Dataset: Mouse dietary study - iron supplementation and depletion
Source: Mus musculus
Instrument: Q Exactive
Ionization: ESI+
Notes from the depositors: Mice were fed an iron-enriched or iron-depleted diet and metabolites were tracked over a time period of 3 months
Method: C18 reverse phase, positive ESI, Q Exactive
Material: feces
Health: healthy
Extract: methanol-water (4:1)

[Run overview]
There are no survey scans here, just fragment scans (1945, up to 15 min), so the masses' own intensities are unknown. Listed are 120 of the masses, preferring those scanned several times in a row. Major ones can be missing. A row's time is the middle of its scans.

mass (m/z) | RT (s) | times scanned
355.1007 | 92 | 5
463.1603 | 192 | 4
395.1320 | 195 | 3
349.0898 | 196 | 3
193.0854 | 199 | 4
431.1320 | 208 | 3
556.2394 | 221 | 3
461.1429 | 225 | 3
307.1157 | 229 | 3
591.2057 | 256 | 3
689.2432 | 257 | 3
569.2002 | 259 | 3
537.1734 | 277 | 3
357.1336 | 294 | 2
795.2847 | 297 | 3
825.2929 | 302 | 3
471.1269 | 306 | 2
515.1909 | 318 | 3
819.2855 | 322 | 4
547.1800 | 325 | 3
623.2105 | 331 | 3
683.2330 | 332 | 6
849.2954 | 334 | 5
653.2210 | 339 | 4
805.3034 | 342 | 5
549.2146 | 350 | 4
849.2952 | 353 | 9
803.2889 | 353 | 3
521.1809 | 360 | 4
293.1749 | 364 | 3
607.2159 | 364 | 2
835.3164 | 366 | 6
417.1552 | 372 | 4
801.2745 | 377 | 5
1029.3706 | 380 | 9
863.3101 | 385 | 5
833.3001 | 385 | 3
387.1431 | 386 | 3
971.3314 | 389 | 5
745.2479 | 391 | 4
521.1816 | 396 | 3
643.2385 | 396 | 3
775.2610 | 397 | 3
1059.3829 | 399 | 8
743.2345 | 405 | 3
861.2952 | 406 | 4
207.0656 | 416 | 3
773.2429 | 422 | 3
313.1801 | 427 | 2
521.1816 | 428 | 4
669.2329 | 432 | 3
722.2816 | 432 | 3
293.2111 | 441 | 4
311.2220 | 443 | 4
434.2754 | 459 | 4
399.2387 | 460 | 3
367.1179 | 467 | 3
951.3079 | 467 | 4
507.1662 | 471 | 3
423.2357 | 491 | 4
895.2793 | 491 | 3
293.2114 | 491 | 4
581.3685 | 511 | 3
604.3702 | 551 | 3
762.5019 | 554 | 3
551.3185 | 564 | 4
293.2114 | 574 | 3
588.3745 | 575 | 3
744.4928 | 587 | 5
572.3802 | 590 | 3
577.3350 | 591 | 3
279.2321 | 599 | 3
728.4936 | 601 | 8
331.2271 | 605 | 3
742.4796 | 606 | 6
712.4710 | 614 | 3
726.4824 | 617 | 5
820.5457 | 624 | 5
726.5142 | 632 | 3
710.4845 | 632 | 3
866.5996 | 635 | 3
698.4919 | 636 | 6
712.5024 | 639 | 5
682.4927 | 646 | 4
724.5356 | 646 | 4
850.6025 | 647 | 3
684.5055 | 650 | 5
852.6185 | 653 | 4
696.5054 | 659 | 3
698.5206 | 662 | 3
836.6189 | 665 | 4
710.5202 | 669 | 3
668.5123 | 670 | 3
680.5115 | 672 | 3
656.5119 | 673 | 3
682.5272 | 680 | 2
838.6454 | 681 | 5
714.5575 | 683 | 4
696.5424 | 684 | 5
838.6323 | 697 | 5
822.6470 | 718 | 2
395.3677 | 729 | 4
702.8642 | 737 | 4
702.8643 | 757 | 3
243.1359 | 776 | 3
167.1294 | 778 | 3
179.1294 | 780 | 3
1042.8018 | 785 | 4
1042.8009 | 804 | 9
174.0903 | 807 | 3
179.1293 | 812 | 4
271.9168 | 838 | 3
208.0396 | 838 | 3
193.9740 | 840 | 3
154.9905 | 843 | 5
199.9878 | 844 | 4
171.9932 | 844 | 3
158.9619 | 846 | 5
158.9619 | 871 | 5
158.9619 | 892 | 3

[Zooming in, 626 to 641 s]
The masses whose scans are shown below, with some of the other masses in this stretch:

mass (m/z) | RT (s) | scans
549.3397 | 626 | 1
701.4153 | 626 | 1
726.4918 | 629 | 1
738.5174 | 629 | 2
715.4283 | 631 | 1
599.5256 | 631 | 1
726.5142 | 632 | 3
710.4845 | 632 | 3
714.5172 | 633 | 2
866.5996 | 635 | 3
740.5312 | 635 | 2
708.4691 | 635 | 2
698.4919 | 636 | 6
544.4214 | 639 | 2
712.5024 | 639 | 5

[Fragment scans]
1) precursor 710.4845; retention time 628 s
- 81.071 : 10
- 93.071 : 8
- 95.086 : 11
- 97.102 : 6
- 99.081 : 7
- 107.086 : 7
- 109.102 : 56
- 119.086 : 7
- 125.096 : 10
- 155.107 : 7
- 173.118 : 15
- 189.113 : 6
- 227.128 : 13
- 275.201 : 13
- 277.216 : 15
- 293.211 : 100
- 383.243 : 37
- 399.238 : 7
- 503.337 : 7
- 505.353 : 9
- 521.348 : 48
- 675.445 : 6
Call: Best ion formula, uncertain: C39H68NO10+.
Assigned peaks: m/z 521.348 C30H49O7+; m/z 505.353 C30H49O6+; m/z 399.238 C21H35O7+; m/z 383.243 C21H35O6+; m/z 293.211 C18H29O3+; m/z 277.216 C18H29O2+; m/z 275.201 C18H27O2+; m/z 227.128 C12H19O4+; m/z 189.113 C9H17O4+; m/z 173.118 C9H17O3+; m/z 155.107 C9H15O2+; m/z 125.096 C8H13O+; m/z 119.086 C9H11+; m/z 109.102 C8H13+; m/z 107.086 C8H11+; m/z 99.081 C6H11O+; m/z 97.102 C7H13+; m/z 95.086 C7H11+; m/z 93.071 C7H9+; m/z 81.071 C6H9+

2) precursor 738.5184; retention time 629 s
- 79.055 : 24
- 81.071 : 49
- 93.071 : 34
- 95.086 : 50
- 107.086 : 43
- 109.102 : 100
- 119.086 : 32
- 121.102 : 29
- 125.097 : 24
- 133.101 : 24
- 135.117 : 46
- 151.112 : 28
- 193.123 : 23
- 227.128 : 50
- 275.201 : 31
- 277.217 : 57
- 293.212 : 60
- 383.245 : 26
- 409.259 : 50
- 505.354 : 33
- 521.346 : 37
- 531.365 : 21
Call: Small ions: 151.112 C10H15O+, 135.117 C10H15+, 125.097 C8H13O+, 121.102 C9H13+, 119.086 C9H11+, 109.102 C8H13+, 107.086 C8H11+, 95.086 C7H11+, 93.071 C7H9+, 81.071 C6H9+, 79.055 C6H7+. No confident formula. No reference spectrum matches.

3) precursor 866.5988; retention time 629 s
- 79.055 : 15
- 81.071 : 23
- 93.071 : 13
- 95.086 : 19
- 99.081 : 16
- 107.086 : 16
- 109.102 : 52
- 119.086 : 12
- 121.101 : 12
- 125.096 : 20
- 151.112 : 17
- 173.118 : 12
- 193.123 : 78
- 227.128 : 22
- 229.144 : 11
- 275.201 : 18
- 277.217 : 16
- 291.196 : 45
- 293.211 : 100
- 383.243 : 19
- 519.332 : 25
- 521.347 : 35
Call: Best ion formula, uncertain: C48H84NO12+.
Assigned peaks: m/z 521.347 C30H49O7+; m/z 519.332 C30H47O7+; m/z 293.211 C18H29O3+; m/z 291.196 C18H27O3+; m/z 277.217 C18H29O2+; m/z 275.201 C18H27O2+; m/z 229.144 C12H21O4+; m/z 227.128 C12H19O4+; m/z 193.123 C12H17O2+; m/z 173.118 C9H17O3+; m/z 151.112 C10H15O+; m/z 125.096 C8H13O+; m/z 121.101 C9H13+; m/z 119.086 C9H11+; m/z 109.102 C8H13+; m/z 107.086 C8H11+; m/z 99.081 C6H11O+; m/z 95.086 C7H11+; m/z 93.071 C7H9+; m/z 81.071 C6H9+; m/z 79.055 C6H7+

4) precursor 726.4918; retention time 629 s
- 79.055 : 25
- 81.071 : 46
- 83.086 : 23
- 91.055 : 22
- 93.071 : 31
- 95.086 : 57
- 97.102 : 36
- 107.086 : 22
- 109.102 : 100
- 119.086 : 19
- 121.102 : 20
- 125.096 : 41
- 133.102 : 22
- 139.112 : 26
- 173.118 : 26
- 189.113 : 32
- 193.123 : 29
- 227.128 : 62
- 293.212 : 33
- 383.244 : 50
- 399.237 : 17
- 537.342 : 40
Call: Small ions: 173.118 C9H17O3+, 139.112 C9H15O+, 133.102 C10H13+, 125.096 C8H13O+, 121.102 C9H13+, 119.086 C9H11+, 109.102 C8H13+, 107.086 C8H11+, 97.102 C7H13+, 95.086 C7H11+, 93.071 C7H9+, 91.055 C7H7+, 83.086 C6H11+, 81.071 C6H9+, 79.055 C6H7+. Ranked ion formulas (unconfirmed): C38H68N3O10+ 0.09. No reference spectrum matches.

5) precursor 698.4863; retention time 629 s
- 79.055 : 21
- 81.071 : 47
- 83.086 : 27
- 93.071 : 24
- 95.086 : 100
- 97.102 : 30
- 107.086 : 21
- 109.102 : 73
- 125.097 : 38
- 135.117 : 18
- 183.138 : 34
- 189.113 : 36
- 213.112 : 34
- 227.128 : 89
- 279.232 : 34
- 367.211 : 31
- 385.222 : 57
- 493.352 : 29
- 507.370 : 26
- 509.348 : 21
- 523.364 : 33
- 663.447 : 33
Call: Small ions: 135.117 C10H15+, 125.097 C8H13O+, 109.102 C8H13+, 107.086 C8H11+, 97.102 C7H13+, 95.086 C7H11+, 93.071 C7H9+, 83.086 C6H11+, 81.071 C6H9+, 79.055 C6H7+. Ranked ion formulas (unconfirmed): C38H68NO10+ 0.28. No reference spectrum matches.

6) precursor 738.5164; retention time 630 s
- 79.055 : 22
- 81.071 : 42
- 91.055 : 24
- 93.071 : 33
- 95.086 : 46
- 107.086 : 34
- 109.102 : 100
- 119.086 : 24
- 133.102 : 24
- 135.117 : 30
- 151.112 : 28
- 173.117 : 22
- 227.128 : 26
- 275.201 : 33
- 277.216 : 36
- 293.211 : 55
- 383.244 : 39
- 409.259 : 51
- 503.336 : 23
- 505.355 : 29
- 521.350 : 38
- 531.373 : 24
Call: Small ions: 173.117 C9H17O3+, 151.112 C10H15O+, 135.117 C10H15+, 133.102 C10H13+, 119.086 C9H11+, 109.102 C8H13+, 107.086 C8H11+, 95.086 C7H11+, 93.071 C7H9+, 91.055 C7H7+, 81.071 C6H9+, 79.055 C6H7+. No confident formula. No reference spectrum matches.

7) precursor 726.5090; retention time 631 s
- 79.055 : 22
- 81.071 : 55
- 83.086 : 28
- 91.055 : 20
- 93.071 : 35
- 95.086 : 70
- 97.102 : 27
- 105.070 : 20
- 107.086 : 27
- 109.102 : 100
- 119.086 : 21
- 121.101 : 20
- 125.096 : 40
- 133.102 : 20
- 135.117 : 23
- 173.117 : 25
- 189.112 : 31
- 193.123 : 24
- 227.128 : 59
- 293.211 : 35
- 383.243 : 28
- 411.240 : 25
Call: Ranked ion formulas (unconfirmed): C40H73NO8P+ 0.55. If right, neutral C40H72NO8P, [M+H]+. If C40H73NO8P+: assigned product ions: 293.211 C18H29O3+, 227.128 C12H19O4+, 193.123 C12H17O2+, 189.112 C9H17O4+, 173.117 C9H17O3+, 135.117 C10H15+, 133.102 C10H13+, 125.096 C8H13O+, 121.101 C9H13+, 119.086 C9H11+, 109.102 C8H13+, 107.086 C8H11+, 105.070 C8H9+, 97.102 C7H13+, 95.086 C7H11+, 93.071 C7H9+, 91.055 C7H7+, 83.086 C6H11+, 81.071 C6H9+, 79.055 C6H7+. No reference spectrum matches.

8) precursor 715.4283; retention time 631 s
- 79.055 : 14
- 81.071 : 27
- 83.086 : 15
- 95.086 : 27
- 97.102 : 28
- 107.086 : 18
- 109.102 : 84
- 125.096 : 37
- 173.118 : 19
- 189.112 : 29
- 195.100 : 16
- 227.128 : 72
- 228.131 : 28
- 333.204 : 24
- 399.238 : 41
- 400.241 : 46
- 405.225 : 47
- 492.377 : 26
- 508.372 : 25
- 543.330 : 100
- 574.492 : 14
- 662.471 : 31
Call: Small ions: 173.118 C9H17O3+, 125.096 C8H13O+, 109.102 C8H13+, 107.086 C8H11+, 97.102 C7H13+, 95.086 C7H11+, 83.086 C6H11+, 81.071 C6H9+, 79.055 C6H7+. No confident formula. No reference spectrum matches.

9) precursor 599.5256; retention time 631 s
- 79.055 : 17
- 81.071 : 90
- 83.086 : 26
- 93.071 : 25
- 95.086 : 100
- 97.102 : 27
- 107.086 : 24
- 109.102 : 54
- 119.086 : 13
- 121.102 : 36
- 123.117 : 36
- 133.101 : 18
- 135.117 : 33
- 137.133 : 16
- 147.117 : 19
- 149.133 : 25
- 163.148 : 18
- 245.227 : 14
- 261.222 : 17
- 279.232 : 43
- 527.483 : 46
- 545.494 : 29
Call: Likely formula C36H70O6 ([M+H]+, ion C36H71O6+).
Assigned peaks: m/z 545.494 C36H65O3+ (3 H2O lost); m/z 527.483 C36H63O2+; m/z 279.232 C18H31O2+; m/z 261.222 C18H29O+; m/z 245.227 C18H29+; m/z 163.148 C12H19+; m/z 149.133 C11H17+; m/z 147.117 C11H15+; m/z 137.133 C10H17+; m/z 135.117 C10H15+; m/z 133.101 C10H13+; m/z 123.117 C9H15+; m/z 121.102 C9H13+; m/z 119.086 C9H11+; m/z 109.102 C8H13+; m/z 107.086 C8H11+; m/z 97.102 C7H13+; m/z 95.086 C7H11+; m/z 93.071 C7H9+; m/z 83.086 C6H11+; m/z 81.071 C6H9+; m/z 79.055 C6H7+

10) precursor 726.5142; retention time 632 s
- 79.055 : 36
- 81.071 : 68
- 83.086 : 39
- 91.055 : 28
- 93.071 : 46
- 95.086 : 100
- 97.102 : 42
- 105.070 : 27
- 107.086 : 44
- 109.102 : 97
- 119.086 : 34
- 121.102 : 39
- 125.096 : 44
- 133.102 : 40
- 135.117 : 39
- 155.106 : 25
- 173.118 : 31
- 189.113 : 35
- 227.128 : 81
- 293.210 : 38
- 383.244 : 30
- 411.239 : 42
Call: Likely formula C40H68O10 ([M+NH4]+, ion C40H72NO10+).
Assigned peaks: m/z 411.239 C22H35O7+; m/z 383.244 C21H35O6+; m/z 227.128 C12H19O4+; m/z 189.113 C9H17O4+; m/z 173.118 C9H17O3+; m/z 155.106 C9H15O2+; m/z 135.117 C10H15+; m/z 133.102 C10H13+; m/z 125.096 C8H13O+; m/z 121.102 C9H13+; m/z 119.086 C9H11+; m/z 109.102 C8H13+; m/z 107.086 C8H11+; m/z 105.070 C8H9+; m/z 97.102 C7H13+; m/z 95.086 C7H11+; m/z 93.071 C7H9+; m/z 91.055 C7H7+; m/z 83.086 C6H11+; m/z 81.071 C6H9+; m/z 79.055 C6H7+

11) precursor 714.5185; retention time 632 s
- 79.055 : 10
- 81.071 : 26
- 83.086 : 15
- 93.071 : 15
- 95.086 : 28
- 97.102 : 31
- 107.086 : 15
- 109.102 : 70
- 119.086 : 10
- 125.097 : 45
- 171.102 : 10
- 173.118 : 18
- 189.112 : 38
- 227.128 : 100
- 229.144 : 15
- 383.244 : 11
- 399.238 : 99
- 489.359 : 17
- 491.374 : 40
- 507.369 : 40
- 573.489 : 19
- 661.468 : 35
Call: Best ion formula, uncertain: C39H72NO10+.
Assigned peaks: m/z 661.468 C39H65O8+ (2 H2O + NH3 lost); m/z 573.489 C37H65O4+; m/z 507.369 C30H51O6+; m/z 491.374 C30H51O5+; m/z 399.238 C21H35O7+; m/z 383.244 C21H35O6+; m/z 229.144 C12H21O4+; m/z 227.128 C12H19O4+; m/z 189.112 C9H17O4+; m/z 173.118 C9H17O3+; m/z 171.102 C9H15O3+; m/z 125.097 C8H13O+; m/z 119.086 C9H11+; m/z 109.102 C8H13+; m/z 107.086 C8H11+; m/z 97.102 C7H13+; m/z 95.086 C7H11+; m/z 93.071 C7H9+; m/z 83.086 C6H11+; m/z 81.071 C6H9+; m/z 79.055 C6H7+

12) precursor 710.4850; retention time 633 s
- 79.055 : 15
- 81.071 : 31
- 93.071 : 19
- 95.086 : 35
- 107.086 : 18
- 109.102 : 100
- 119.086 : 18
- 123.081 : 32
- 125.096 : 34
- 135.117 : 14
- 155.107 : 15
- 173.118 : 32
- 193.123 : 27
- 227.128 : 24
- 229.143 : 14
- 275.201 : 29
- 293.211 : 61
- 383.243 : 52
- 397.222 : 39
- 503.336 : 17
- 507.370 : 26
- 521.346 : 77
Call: Best ion formula, uncertain: C39H68NO10+.
Assigned peaks: m/z 507.370 C30H51O6+; m/z 397.222 C21H33O7+; m/z 383.243 C21H35O6+; m/z 293.211 C18H29O3+; m/z 275.201 C18H27O2+; m/z 227.128 C12H19O4+; m/z 193.123 C12H17O2+; m/z 173.118 C9H17O3+; m/z 155.107 C9H15O2+; m/z 135.117 C10H15+; m/z 125.096 C8H13O+; m/z 123.081 C8H11O+; m/z 119.086 C9H11+; m/z 109.102 C8H13+; m/z 107.086 C8H11+; m/z 95.086 C7H11+; m/z 93.071 C7H9+; m/z 81.071 C6H9+; m/z 79.055 C6H7+

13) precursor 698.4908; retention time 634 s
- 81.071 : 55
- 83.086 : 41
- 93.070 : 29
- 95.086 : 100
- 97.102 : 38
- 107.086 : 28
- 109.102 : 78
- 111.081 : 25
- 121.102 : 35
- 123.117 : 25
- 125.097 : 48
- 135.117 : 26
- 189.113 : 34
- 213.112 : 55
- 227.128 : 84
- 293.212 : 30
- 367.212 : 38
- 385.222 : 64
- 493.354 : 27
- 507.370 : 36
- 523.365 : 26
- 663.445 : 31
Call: Best ion formula, uncertain: C42H69NO5P+. Another ion of the same compound would help confirm this.
Assigned peaks: m/z 135.117 C10H15+; m/z 125.097 C8H13O+; m/z 123.117 C9H15+; m/z 121.102 C9H13+; m/z 111.081 C7H11O+; m/z 109.102 C8H13+; m/z 107.086 C8H11+; m/z 97.102 C7H13+; m/z 95.086 C7H11+; m/z 93.070 C7H9+; m/z 83.086 C6H11+; m/z 81.071 C6H9+

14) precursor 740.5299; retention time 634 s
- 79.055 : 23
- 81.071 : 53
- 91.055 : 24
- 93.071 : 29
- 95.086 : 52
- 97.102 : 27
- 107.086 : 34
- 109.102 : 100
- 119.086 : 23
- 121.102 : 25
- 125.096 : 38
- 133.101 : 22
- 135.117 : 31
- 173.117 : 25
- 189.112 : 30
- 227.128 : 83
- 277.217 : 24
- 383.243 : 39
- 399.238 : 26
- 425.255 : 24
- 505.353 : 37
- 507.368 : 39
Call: Best ion formula, uncertain: C41H74NO10+.
Assigned peaks: m/z 507.368 C30H51O6+; m/z 505.353 C30H49O6+; m/z 425.255 C23H37O7+; m/z 399.238 C21H35O7+; m/z 383.243 C21H35O6+; m/z 277.217 C18H29O2+; m/z 227.128 C12H19O4+; m/z 189.112 C9H17O4+; m/z 173.117 C9H17O3+; m/z 135.117 C10H15+; m/z 133.101 C10H13+; m/z 125.096 C8H13O+; m/z 121.102 C9H13+; m/z 119.086 C9H11+; m/z 109.102 C8H13+; m/z 107.086 C8H11+; m/z 97.102 C7H13+; m/z 95.086 C7H11+; m/z 93.071 C7H9+; m/z 91.055 C7H7+; m/z 81.071 C6H9+; m/z 79.055 C6H7+

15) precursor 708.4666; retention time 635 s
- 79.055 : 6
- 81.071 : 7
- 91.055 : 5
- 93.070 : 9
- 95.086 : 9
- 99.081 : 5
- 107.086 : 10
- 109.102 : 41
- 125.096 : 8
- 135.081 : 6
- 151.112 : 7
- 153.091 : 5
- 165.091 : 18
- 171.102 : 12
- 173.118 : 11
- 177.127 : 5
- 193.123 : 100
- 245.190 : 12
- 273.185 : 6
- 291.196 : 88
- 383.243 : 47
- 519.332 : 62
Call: Best ion formula, uncertain: C39H66NO10+.
Assigned peaks: m/z 519.332 C30H47O7+; m/z 383.243 C21H35O6+; m/z 291.196 C18H27O3+; m/z 273.185 C18H25O2+; m/z 193.123 C12H17O2+; m/z 177.127 C12H17O+; m/z 173.118 C9H17O3+; m/z 171.102 C9H15O3+; m/z 165.091 C10H13O2+; m/z 153.091 C9H13O2+; m/z 151.112 C10H15O+; m/z 135.081 C9H11O+; m/z 125.096 C8H13O+; m/z 109.102 C8H13+; m/z 107.086 C8H11+; m/z 99.081 C6H11O+; m/z 95.086 C7H11+; m/z 93.070 C7H9+; m/z 91.055 C7H7+; m/z 81.071 C6H9+; m/z 79.055 C6H7+

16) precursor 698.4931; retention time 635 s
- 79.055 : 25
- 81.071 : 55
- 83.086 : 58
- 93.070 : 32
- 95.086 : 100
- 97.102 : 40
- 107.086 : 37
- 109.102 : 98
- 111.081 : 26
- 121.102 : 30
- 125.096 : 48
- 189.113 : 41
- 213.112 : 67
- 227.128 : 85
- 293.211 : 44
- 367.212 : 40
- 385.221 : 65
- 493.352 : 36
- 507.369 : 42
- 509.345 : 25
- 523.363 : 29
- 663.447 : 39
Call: Small ions: 125.096 C8H13O+, 121.102 C9H13+, 111.081 C7H11O+, 109.102 C8H13+, 107.086 C8H11+, 97.102 C7H13+, 95.086 C7H11+, 93.070 C7H9+, 83.086 C6H11+, 81.071 C6H9+, 79.055 C6H7+. No confident formula. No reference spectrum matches.

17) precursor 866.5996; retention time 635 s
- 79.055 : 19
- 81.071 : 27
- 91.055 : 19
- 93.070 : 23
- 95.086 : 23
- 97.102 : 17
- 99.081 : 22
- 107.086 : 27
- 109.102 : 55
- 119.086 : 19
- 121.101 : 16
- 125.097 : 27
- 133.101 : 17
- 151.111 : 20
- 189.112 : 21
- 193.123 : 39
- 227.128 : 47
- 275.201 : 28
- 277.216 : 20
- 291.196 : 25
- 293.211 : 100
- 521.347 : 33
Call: Best ion formula, uncertain: C48H84NO12+.
Assigned peaks: m/z 293.211 C18H29O3+; m/z 291.196 C18H27O3+; m/z 275.201 C18H27O2+; m/z 227.128 C12H19O4+; m/z 193.123 C12H17O2+; m/z 133.101 C10H13+; m/z 125.097 C8H13O+; m/z 121.101 C9H13+; m/z 119.086 C9H11+; m/z 109.102 C8H13+; m/z 107.086 C8H11+; m/z 99.081 C6H11O+; m/z 97.102 C7H13+; m/z 95.086 C7H11+; m/z 93.070 C7H9+; m/z 91.055 C7H7+; m/z 81.071 C6H9+; m/z 79.055 C6H7+

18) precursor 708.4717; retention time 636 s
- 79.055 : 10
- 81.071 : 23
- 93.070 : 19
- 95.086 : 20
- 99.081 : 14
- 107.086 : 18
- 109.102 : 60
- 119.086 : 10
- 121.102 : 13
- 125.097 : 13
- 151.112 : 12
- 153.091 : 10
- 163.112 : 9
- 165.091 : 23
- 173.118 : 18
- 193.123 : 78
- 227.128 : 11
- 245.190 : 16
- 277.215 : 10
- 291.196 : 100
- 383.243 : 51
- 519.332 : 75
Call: Best ion formula, uncertain: C39H66NO10+.
Assigned peaks: m/z 383.243 C21H35O6+; m/z 291.196 C18H27O3+; m/z 245.190 C17H25O+; m/z 227.128 C12H19O4+; m/z 193.123 C12H17O2+; m/z 173.118 C9H17O3+; m/z 165.091 C10H13O2+; m/z 163.112 C11H15O+; m/z 153.091 C9H13O2+; m/z 151.112 C10H15O+; m/z 125.097 C8H13O+; m/z 121.102 C9H13+; m/z 119.086 C9H11+; m/z 109.102 C8H13+; m/z 107.086 C8H11+; m/z 99.081 C6H11O+; m/z 95.086 C7H11+; m/z 93.070 C7H9+; m/z 81.071 C6H9+; m/z 79.055 C6H7+

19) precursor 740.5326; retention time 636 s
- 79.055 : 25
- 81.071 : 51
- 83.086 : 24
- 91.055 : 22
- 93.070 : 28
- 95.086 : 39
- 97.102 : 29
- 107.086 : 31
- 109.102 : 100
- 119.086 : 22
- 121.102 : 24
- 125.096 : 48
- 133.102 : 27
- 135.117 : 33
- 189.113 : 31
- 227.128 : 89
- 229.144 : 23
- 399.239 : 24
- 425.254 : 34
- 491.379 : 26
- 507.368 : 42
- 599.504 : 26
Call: Best ion formula, uncertain: C41H74NO10+.
Assigned peaks: m/z 599.504 C39H67O4+; m/z 507.368 C30H51O6+; m/z 425.254 C23H37O7+; m/z 399.239 C21H35O7+; m/z 229.144 C12H21O4+; m/z 227.128 C12H19O4+; m/z 189.113 C9H17O4+; m/z 135.117 C10H15+; m/z 133.102 C10H13+; m/z 125.096 C8H13O+; m/z 121.102 C9H13+; m/z 119.086 C9H11+; m/z 109.102 C8H13+; m/z 107.086 C8H11+; m/z 97.102 C7H13+; m/z 95.086 C7H11+; m/z 93.070 C7H9+; m/z 91.055 C7H7+; m/z 83.086 C6H11+; m/z 81.071 C6H9+; m/z 79.055 C6H7+

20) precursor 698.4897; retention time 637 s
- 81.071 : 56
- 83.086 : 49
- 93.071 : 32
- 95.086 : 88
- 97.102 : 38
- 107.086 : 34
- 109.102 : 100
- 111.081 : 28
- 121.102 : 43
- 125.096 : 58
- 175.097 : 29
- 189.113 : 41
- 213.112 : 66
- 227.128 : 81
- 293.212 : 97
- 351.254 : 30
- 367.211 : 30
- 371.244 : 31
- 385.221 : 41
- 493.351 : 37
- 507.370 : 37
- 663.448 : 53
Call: Small ions: 125.096 C8H13O+, 121.102 C9H13+, 111.081 C7H11O+, 109.102 C8H13+, 107.086 C8H11+, 97.102 C7H13+, 95.086 C7H11+, 93.071 C7H9+, 83.086 C6H11+, 81.071 C6H9+. No confident formula. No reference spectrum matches.

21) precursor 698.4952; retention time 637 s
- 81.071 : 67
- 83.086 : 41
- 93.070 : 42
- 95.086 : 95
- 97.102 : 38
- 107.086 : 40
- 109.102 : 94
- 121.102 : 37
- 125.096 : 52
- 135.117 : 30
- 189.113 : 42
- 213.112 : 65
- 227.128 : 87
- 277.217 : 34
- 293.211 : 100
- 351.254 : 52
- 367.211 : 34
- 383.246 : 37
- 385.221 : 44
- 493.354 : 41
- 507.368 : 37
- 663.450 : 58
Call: Small ions: 135.117 C10H15+, 125.096 C8H13O+, 121.102 C9H13+, 109.102 C8H13+, 107.086 C8H11+, 97.102 C7H13+, 95.086 C7H11+, 93.070 C7H9+, 83.086 C6H11+, 81.071 C6H9+. No confident formula. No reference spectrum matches.

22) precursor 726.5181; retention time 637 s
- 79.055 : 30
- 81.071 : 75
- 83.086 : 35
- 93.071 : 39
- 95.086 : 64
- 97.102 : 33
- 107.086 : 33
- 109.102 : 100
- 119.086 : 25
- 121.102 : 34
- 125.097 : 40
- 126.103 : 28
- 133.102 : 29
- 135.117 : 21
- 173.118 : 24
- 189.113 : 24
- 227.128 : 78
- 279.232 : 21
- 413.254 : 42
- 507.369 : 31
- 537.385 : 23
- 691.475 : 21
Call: Likely formula C40H68O10 ([M+NH4]+, ion C40H72NO10+).
Assigned peaks: m/z 507.369 C30H51O6+; m/z 413.254 C22H37O7+; m/z 227.128 C12H19O4+; m/z 189.113 C9H17O4+; m/z 173.118 C9H17O3+; m/z 135.117 C10H15+; m/z 133.102 C10H13+; m/z 125.097 C8H13O+; m/z 121.102 C9H13+; m/z 119.086 C9H11+; m/z 109.102 C8H13+; m/z 107.086 C8H11+; m/z 97.102 C7H13+; m/z 95.086 C7H11+; m/z 93.071 C7H9+; m/z 83.086 C6H11+; m/z 81.071 C6H9+; m/z 79.055 C6H7+

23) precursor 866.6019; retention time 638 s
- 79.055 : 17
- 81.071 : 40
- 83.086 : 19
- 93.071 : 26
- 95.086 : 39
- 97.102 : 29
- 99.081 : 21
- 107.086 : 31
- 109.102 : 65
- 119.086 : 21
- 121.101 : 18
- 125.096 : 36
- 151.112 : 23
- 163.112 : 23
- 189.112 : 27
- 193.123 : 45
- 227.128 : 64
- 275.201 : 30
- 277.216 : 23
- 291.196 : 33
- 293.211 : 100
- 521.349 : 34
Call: Best ion formula, uncertain: C48H84NO12+.
Assigned peaks: m/z 521.349 C30H49O7+; m/z 293.211 C18H29O3+; m/z 291.196 C18H27O3+; m/z 277.216 C18H29O2+; m/z 227.128 C12H19O4+; m/z 193.123 C12H17O2+; m/z 189.112 C9H17O4+; m/z 163.112 C11H15O+; m/z 151.112 C10H15O+; m/z 125.096 C8H13O+; m/z 121.101 C9H13+; m/z 119.086 C9H11+; m/z 109.102 C8H13+; m/z 107.086 C8H11+; m/z 99.081 C6H11O+; m/z 97.102 C7H13+; m/z 95.086 C7H11+; m/z 93.071 C7H9+; m/z 83.086 C6H11+; m/z 81.071 C6H9+; m/z 79.055 C6H7+

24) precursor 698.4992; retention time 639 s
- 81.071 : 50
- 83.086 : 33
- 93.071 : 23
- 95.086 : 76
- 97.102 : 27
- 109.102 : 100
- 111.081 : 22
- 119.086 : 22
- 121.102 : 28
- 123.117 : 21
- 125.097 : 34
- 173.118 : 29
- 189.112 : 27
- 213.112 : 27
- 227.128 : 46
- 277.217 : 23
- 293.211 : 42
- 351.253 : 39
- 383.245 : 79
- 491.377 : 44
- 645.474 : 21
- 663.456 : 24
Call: Ranked ion formulas (unconfirmed): C42H68NO7+ 0.76. If right, neutral C42H67NO7, [M+H]+. If C42H68NO7+: peaks explained: 645.474 C39H65O7+, 383.245 C21H35O6+, 351.253 C21H35O4+, 277.217 C18H29O2+, 227.128 C12H19O4+, 213.112 C11H17O4+, 189.112 C9H17O4+, 173.118 C9H17O3+, 125.097 C8H13O+, 123.117 C9H15+, 121.102 C9H13+, 119.086 C9H11+, 111.081 C7H11O+, 109.102 C8H13+, 97.102 C7H13+, 95.086 C7H11+, 93.071 C7H9+, 83.086 C6H11+, 81.071 C6H9+. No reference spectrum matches.

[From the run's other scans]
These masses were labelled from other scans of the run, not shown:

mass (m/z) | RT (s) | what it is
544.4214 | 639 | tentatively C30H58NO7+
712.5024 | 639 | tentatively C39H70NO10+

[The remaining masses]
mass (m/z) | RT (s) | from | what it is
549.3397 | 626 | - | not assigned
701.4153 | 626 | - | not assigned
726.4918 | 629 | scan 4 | not assigned
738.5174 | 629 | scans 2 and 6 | not assigned
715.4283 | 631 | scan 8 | not assigned
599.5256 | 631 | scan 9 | probably C36H70O6 [M+H]+
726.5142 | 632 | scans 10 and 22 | probably C40H68O10 [M+NH4]+
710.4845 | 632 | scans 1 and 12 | tentatively C39H68NO10+
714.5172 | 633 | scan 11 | tentatively C39H72NO10+
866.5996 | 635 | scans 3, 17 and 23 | tentatively C48H84NO12+
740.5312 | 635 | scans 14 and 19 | tentatively C41H74NO10+
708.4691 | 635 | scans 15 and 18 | tentatively C39H66NO10+
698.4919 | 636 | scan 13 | tentatively C42H69NO5P+